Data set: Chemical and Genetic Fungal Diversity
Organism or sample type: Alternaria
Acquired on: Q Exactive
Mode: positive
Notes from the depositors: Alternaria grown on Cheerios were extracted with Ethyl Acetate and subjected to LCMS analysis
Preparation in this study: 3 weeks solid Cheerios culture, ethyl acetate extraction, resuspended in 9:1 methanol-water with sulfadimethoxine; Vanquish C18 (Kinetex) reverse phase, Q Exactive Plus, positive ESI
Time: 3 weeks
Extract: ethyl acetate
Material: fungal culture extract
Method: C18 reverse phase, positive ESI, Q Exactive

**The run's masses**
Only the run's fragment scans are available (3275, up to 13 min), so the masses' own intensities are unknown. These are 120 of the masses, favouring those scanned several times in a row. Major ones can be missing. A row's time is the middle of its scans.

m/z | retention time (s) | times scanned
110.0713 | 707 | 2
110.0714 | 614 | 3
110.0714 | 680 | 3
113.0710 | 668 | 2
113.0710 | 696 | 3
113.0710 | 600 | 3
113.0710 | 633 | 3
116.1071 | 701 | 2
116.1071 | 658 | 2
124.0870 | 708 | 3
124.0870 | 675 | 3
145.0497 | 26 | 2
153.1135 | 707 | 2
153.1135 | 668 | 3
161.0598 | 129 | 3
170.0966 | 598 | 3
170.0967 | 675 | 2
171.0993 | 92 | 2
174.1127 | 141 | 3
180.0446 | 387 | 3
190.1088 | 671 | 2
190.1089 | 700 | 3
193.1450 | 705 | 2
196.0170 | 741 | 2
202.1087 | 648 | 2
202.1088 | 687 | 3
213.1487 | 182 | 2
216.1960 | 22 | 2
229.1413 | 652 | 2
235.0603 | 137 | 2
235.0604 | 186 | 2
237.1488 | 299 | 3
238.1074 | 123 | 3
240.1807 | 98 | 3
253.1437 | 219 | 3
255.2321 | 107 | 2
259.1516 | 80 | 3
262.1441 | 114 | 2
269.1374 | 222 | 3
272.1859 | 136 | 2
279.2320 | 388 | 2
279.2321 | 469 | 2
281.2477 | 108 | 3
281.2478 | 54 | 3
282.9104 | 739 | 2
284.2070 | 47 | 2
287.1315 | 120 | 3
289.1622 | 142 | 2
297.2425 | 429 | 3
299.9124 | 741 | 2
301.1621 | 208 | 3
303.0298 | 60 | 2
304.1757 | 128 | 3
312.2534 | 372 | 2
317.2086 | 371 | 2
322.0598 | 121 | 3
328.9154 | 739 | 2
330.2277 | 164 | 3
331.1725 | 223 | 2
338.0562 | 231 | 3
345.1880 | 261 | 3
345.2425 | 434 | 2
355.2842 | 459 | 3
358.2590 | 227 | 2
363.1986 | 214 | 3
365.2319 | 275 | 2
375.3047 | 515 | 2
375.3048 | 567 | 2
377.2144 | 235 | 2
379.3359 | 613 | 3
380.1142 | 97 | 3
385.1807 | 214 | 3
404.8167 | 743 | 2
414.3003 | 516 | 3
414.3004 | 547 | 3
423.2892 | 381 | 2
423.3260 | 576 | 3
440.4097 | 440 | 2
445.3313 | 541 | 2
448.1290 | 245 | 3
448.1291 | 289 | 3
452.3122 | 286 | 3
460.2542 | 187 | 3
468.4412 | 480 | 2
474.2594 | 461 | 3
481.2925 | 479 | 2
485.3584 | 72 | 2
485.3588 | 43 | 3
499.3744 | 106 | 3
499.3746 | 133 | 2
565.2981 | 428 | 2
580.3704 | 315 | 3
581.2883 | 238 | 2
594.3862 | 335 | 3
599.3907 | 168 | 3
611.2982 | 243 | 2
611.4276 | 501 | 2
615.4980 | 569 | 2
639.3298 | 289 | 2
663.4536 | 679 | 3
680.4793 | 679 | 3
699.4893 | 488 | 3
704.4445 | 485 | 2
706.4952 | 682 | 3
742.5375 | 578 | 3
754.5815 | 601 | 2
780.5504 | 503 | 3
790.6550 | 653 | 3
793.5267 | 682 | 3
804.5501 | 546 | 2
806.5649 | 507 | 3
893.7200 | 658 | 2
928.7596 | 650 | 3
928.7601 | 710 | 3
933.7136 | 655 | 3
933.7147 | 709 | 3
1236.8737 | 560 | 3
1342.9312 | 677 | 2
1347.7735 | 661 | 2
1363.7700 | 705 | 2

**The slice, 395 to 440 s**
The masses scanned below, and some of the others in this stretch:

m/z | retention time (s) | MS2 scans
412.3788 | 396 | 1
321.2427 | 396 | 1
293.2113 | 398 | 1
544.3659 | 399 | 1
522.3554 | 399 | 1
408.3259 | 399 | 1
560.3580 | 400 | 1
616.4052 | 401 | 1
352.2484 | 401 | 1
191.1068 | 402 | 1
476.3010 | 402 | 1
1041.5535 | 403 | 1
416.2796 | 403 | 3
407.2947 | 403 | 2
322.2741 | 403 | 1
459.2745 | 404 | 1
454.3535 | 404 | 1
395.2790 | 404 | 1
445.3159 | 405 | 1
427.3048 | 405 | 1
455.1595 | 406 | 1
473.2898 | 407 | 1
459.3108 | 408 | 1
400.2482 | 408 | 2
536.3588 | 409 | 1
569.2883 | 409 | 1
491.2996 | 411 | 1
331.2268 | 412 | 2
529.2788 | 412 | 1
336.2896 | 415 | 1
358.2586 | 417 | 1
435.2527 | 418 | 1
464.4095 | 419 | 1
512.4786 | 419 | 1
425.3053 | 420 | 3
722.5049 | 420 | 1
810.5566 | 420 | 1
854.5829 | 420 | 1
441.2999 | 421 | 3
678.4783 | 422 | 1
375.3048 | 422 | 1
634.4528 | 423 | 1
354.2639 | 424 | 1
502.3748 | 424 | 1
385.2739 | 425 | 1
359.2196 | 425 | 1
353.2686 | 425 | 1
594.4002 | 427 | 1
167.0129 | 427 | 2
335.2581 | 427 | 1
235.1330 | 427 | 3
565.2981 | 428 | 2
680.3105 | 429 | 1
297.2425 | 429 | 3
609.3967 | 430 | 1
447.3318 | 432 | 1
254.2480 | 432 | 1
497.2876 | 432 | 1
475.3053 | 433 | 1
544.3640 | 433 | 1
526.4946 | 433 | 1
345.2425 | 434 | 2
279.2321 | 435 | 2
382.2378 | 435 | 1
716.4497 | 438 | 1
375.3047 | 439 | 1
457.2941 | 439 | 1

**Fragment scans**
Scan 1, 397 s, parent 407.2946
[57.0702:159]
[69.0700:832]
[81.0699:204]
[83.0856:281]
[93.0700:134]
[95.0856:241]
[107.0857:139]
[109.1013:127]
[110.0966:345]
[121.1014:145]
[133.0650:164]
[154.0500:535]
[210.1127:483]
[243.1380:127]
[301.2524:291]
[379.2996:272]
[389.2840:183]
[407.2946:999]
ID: The ion is C28H39O2+. This ion alone may not settle the call.

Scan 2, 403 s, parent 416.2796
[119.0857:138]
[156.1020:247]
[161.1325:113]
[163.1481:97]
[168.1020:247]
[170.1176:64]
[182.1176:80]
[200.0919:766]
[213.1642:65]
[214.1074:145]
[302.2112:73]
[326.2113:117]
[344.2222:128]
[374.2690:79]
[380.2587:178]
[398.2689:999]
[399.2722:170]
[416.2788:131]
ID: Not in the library, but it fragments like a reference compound (CCC(C)c1c(O)c(C(=O)C2C3C(C)CC(C)CC3C=CC2C2(C)OC2C)c(O)n1C) offset by -14.0157 = -CH2. Likely C25H37NO4, observed as [M+H]+. Probably one CH2 fewer (demethylated form or lower homolog); the site is not known. Treat the relationship as a lead only.

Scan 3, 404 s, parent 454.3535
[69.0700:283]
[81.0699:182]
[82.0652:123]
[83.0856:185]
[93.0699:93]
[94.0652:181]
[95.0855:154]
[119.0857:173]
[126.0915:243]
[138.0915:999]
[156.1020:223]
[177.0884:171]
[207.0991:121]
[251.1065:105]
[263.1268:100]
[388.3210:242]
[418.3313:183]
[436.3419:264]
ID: The ion is C26H48NO5+.

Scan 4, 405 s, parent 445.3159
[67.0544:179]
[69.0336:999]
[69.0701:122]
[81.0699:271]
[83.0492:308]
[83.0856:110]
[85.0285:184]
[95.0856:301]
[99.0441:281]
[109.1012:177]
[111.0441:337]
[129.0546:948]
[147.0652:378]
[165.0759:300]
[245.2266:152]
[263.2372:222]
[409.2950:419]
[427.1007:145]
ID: Tentatively the lipid FA 18:2 ester of mannitol (C24H44O7, [M+H]+).

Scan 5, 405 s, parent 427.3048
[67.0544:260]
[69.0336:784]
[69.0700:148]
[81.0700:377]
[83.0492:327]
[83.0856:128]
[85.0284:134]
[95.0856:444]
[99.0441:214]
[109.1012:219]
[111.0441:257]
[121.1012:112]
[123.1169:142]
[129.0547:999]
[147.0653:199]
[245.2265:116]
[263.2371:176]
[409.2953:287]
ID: Comes out with scan 4, and the two masses fit one molecule, C24H44O7, as [M+H]+ there and [M+H-H2O]+ here. The ion is then C24H43O6+.
Ranked candidates: CCCCCC=CCC=CCCCCCCCC(=O)OC(CO)C1OCC(O)C1O as [M+H]+ 0.09; CCCCCCC(O)CC=CCCCCCCCC(=O)OC(CO)C1OCC(O)C1O as [M+H-H2O]+ 0.04; something else 0.87

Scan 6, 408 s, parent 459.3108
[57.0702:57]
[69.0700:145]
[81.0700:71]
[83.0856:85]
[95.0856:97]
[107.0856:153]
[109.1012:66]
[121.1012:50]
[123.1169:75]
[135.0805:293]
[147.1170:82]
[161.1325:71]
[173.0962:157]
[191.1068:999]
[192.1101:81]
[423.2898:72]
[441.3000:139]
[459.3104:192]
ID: The ion is C28H43O5+.

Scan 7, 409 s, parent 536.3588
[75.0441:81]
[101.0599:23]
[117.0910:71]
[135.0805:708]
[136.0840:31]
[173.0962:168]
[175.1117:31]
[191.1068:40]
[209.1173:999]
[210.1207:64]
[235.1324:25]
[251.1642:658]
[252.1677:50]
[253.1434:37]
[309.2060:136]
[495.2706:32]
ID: C30H50NO7+; most likely C30H46O7 as [M+NH4]+. No structure assigned.

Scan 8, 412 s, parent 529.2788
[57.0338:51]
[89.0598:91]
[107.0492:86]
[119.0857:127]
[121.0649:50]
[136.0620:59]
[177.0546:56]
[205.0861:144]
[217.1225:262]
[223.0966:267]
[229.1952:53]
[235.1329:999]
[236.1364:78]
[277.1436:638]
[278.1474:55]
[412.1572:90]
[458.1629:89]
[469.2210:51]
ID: C30H41O8+; most likely C30H40O8 as [M+H]+. No structure assigned.

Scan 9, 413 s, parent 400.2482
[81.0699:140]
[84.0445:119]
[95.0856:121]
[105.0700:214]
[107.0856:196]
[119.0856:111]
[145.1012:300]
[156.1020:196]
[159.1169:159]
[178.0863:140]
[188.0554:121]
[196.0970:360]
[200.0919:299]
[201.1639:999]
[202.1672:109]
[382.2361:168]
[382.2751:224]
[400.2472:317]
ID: C24H34NO4+; most likely C24H33NO4 as [M+H]+. No structure assigned.
Ranked candidates for C24H33NO4 [M+H]+: CC=CC=CC1C=CC2CC(C)CCC2C1(C)C(=O)C1C(=O)NC(C(C)O)C1=O 0.17; CC=CC=CC1C=CC2CC(C)CCC2C1(C)C(=O)C1=C(O)C(CO)N(C)C1=O (in silico) 0.07; something else 0.76

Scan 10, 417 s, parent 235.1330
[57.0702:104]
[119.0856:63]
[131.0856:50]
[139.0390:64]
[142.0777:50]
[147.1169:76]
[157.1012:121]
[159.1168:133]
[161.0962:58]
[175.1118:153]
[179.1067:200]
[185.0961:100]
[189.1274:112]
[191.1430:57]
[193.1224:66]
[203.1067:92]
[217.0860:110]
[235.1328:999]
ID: The ion is C14H19O3+. Class: Pyrans.

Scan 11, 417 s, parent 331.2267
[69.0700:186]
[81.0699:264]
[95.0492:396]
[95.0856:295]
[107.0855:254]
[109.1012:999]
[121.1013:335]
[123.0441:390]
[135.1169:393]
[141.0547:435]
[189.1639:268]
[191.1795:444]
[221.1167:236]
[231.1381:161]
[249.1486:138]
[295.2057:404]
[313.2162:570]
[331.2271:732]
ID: C21H31O3+; most likely C21H30O3 as [M+H]+. No structure assigned. Class: Prenol lipids.

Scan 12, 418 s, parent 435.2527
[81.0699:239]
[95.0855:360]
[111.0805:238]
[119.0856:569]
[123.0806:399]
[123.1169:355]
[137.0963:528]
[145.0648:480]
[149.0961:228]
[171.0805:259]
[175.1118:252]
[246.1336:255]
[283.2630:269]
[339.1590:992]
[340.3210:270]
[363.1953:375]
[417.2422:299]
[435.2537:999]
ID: The ion is C28H35O4+.

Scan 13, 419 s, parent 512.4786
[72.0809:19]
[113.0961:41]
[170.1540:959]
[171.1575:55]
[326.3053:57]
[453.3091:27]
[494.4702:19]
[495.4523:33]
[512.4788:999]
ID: Ion formula probably C30H62N3O3+.

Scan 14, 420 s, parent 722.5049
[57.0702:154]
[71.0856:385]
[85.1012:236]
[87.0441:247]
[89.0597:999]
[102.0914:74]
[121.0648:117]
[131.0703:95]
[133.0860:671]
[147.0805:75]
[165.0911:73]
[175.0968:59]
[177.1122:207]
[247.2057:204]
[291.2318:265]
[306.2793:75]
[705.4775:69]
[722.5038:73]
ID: The ion is C37H72NO12+.

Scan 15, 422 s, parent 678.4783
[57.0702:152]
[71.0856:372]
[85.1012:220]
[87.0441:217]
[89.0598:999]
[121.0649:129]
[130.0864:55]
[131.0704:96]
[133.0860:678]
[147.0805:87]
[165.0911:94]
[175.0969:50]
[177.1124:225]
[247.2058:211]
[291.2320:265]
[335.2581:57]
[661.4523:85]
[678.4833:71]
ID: The ion is C35H68NO11+. Class: Phenol ethers.

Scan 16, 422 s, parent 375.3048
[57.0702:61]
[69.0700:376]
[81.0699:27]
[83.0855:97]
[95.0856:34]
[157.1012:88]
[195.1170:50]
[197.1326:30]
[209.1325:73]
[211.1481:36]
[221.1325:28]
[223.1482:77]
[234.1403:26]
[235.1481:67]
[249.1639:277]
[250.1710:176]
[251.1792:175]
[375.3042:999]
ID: The ion is C28H39+.

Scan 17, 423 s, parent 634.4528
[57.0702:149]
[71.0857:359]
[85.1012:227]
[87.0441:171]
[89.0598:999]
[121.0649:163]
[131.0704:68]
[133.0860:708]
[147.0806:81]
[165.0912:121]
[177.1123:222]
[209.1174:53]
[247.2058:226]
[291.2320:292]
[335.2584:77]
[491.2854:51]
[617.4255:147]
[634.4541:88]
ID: [M+NH4]+ of Nonoxynol-9 (C33H60O10); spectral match. O(CCOCCOCCOCCOCCOCCOCCO)CCOCCOc1ccc(CCCCCCCCC)cc1 A positional isomer or stereoisomer could give the same spectrum.

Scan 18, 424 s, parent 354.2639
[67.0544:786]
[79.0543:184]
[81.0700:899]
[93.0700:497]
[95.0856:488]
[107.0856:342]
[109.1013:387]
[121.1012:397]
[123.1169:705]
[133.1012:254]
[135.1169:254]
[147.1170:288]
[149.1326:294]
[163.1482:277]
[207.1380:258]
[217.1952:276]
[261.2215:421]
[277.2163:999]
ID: The ion is C20H36NO4+.

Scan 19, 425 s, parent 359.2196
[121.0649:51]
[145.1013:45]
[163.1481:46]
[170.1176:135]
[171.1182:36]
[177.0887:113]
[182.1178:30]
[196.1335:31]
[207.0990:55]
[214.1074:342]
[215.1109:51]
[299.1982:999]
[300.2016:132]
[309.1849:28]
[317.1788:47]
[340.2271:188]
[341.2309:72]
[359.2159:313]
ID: C20H32NaO4+; most likely C20H32O4 as [M+Na]+. No structure assigned.

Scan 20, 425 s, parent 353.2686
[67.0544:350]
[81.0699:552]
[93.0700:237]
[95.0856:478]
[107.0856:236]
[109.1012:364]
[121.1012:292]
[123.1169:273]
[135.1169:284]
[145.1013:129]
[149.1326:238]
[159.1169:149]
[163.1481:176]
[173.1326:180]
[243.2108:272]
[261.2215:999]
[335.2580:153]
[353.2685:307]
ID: Lipid MG 18:3 (C21H36O4, [M+H]+); chains and positions are not fixed.

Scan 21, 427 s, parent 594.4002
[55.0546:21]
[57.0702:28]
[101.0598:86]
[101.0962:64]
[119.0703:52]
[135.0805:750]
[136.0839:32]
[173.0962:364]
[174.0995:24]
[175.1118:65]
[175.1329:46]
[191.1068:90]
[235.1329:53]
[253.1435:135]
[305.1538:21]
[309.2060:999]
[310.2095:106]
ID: C33H56NO8+; most likely C33H52O8 as [M+NH4]+. No structure assigned.
Ranked candidates for C33H52O8 [M+NH4]+: CCCCOCCOCC(O)COc1ccc(C(C)(C)c2ccc(OCC(O)COCCOCCCC)cc2)cc1 (in silico) 0.21; something else 0.79

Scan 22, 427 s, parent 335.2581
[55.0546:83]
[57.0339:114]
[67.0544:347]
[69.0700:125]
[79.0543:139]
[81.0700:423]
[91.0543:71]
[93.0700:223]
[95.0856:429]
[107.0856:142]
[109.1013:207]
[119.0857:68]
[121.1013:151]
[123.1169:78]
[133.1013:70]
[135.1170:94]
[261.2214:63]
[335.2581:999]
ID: Elutes with scan 20, and the two masses fit one molecule, C21H36O4, as [M+H]+ there and [M+H-H2O]+ here. So this ion is probably C21H35O3+.

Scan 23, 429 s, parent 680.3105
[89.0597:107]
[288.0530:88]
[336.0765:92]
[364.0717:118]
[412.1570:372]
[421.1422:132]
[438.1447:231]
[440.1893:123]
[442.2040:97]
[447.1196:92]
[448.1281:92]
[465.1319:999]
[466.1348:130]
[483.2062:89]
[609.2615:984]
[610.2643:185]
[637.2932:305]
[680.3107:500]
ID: Small ions: 89.0597 C4H9O2+.

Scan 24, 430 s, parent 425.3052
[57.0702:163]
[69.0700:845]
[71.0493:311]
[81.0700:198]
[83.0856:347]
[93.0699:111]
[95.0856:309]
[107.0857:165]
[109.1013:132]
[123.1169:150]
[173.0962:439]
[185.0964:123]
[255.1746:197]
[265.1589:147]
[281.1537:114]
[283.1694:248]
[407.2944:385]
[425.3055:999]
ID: The ion is C28H41O3+.

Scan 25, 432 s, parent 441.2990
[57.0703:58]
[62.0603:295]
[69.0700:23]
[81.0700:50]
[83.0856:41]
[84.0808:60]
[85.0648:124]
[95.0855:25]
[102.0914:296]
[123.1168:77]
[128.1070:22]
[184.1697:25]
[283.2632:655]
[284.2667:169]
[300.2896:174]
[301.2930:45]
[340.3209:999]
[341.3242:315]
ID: The ion is C28H41O4+. A better scan would help confirm this.

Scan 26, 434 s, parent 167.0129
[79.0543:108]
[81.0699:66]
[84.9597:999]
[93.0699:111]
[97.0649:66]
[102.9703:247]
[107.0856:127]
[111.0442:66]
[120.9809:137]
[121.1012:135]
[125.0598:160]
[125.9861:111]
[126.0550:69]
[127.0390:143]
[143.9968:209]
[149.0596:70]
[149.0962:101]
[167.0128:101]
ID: Probably not a sample metabolite as such: calcium adduct ion, CaC5H7N2O2+. A better scan would help confirm this.

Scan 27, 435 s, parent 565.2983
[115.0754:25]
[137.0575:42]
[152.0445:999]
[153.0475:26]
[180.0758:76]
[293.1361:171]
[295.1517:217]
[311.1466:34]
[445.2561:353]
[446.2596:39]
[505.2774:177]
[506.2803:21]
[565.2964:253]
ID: Ranked ion formulas (unconfirmed): C28H46NaO10+ 0.21. Mass differences fit C2H4O2 to 505.2774.

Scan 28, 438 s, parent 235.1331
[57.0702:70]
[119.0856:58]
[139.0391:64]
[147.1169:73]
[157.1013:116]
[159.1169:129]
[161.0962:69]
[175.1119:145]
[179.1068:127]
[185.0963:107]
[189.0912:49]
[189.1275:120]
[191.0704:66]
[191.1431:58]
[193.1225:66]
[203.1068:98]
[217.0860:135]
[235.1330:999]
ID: C14H19O3+; most likely C14H18O3 as [M+H]+. No structure assigned.
Ranked candidates for C14H18O3 [M+H]+: Phomenin B, CC=C(C)C=C(C)c1cc(OC)c(C)c(=O)o1 0.28; CC=C(C)C=C(C)c1oc(=O)cc(OC)c1C 0.14; CCC=C(C)C=Cc1cc(OC)c(C)c(=O)o1 0.04; something else 0.54

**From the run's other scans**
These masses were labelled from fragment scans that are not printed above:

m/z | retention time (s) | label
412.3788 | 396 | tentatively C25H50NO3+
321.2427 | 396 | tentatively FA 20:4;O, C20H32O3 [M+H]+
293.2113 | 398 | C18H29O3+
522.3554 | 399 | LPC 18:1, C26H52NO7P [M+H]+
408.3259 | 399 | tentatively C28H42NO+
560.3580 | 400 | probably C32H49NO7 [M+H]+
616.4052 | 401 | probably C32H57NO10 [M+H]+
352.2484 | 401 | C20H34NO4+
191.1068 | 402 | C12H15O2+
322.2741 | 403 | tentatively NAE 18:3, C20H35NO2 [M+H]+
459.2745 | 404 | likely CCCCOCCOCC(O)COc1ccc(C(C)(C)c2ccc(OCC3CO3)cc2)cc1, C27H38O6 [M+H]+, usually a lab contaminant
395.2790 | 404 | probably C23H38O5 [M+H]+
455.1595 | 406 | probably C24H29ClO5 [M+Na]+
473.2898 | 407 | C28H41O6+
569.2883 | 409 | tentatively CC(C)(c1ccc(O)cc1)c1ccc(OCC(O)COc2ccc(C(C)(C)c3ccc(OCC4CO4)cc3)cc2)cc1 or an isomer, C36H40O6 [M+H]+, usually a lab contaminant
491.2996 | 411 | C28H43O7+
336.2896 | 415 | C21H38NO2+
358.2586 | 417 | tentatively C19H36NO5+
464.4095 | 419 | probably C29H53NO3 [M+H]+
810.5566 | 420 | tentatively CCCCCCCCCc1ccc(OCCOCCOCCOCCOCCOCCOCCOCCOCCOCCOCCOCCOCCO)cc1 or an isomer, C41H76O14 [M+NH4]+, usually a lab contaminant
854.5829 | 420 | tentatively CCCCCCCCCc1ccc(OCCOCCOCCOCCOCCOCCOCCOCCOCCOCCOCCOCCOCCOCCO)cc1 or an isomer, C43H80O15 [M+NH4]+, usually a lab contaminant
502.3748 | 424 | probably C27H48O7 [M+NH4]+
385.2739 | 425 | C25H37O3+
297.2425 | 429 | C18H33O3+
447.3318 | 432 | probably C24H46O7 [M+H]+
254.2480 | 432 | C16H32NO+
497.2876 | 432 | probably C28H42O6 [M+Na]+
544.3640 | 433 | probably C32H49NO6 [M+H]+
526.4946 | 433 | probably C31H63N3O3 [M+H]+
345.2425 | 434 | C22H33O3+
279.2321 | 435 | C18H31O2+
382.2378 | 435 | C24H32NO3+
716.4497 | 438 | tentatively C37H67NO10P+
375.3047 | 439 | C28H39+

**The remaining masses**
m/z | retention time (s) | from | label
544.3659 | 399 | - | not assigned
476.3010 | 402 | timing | probably [M+NH4]+ of the molecule that gives 459.2745 (C27H38O6), usually a lab contaminant
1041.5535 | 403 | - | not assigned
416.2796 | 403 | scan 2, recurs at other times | probably C25H37NO4 [M+H]+ (perhaps background, or a peak's tail)
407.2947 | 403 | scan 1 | probably C28H39O2+
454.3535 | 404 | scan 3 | C26H48NO5+
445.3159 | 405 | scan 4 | tentatively FA 18:2 ester of mannitol, C24H44O7 [M+H]+
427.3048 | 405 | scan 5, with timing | probably [M+H-H2O]+ of the molecule that gives 445.3159 (tentatively FA 18:2 ester of mannitol)
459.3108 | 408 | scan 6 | C28H43O5+
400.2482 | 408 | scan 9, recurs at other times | probably C24H33NO4 [M+H]+ (perhaps background, or a peak's tail)
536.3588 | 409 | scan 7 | probably C30H46O7 [M+NH4]+
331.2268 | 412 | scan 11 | probably C21H30O3 [M+H]+
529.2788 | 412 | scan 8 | probably C30H40O8 [M+H]+
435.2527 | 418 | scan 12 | C28H35O4+
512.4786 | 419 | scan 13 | tentatively C30H62N3O3+
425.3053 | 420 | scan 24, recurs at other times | C28H41O3+ (perhaps background, or a peak's tail)
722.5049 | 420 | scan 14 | C37H72NO12+
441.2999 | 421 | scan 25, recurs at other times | probably C28H41O4+ (perhaps background, or a peak's tail)
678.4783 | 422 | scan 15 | C35H68NO11+
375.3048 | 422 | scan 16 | C28H39+
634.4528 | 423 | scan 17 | putatively Nonoxynol-9, C33H60O10 [M+NH4]+, usually a lab contaminant
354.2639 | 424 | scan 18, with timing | probably [M+NH4]+ of the molecule that gives 359.2196 (C20H32O4)
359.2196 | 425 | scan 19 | probably C20H32O4 [M+Na]+
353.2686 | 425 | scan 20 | MG 18:3, C21H36O4 [M+H]+
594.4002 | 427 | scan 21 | probably C33H52O8 [M+NH4]+
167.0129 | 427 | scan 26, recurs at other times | probably a calcium adduct ion (perhaps background, or a peak's tail)
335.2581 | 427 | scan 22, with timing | probably [M+H-H2O]+ of the molecule that gives 353.2686 (MG 18:3)
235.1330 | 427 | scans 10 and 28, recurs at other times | probably C14H18O3 [M+H]+ (perhaps background, or a peak's tail)
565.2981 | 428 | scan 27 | not assigned
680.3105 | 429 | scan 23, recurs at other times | not assigned (perhaps background, or a peak's tail)
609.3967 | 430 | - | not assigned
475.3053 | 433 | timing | probably [M+H]+ of the molecule that gives 497.2876 (C28H42O6)
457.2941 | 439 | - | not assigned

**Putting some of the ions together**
- At 404 s, 2 masses probably come from one molecule, likely CCCCOCCOCC(O)COc1ccc(C(C)(C)c2ccc(OCC3CO3)cc2)cc1 (C27H38O6), usually a lab contaminant: 459.2745 [M+H]+ and 476.3010 [M+NH4]+.
- At 405 s, 2 masses probably come from one molecule, tentatively FA 18:2 ester of mannitol (C24H44O7): 445.3159 [M+H]+ and 427.3048 [M+H-H2O]+.
- At 425 s, 2 masses probably come from one molecule, C20H32O4: 359.2196 [M+Na]+ and 354.2639 [M+NH4]+.
- At 425 s, 2 masses probably come from one molecule, MG 18:3 (C21H36O4): 353.2686 [M+H]+ and 335.2581 [M+H-H2O]+.
- At 432 s, 2 masses probably come from one molecule, C28H42O6: 497.2876 [M+Na]+ and 475.3053 [M+H]+.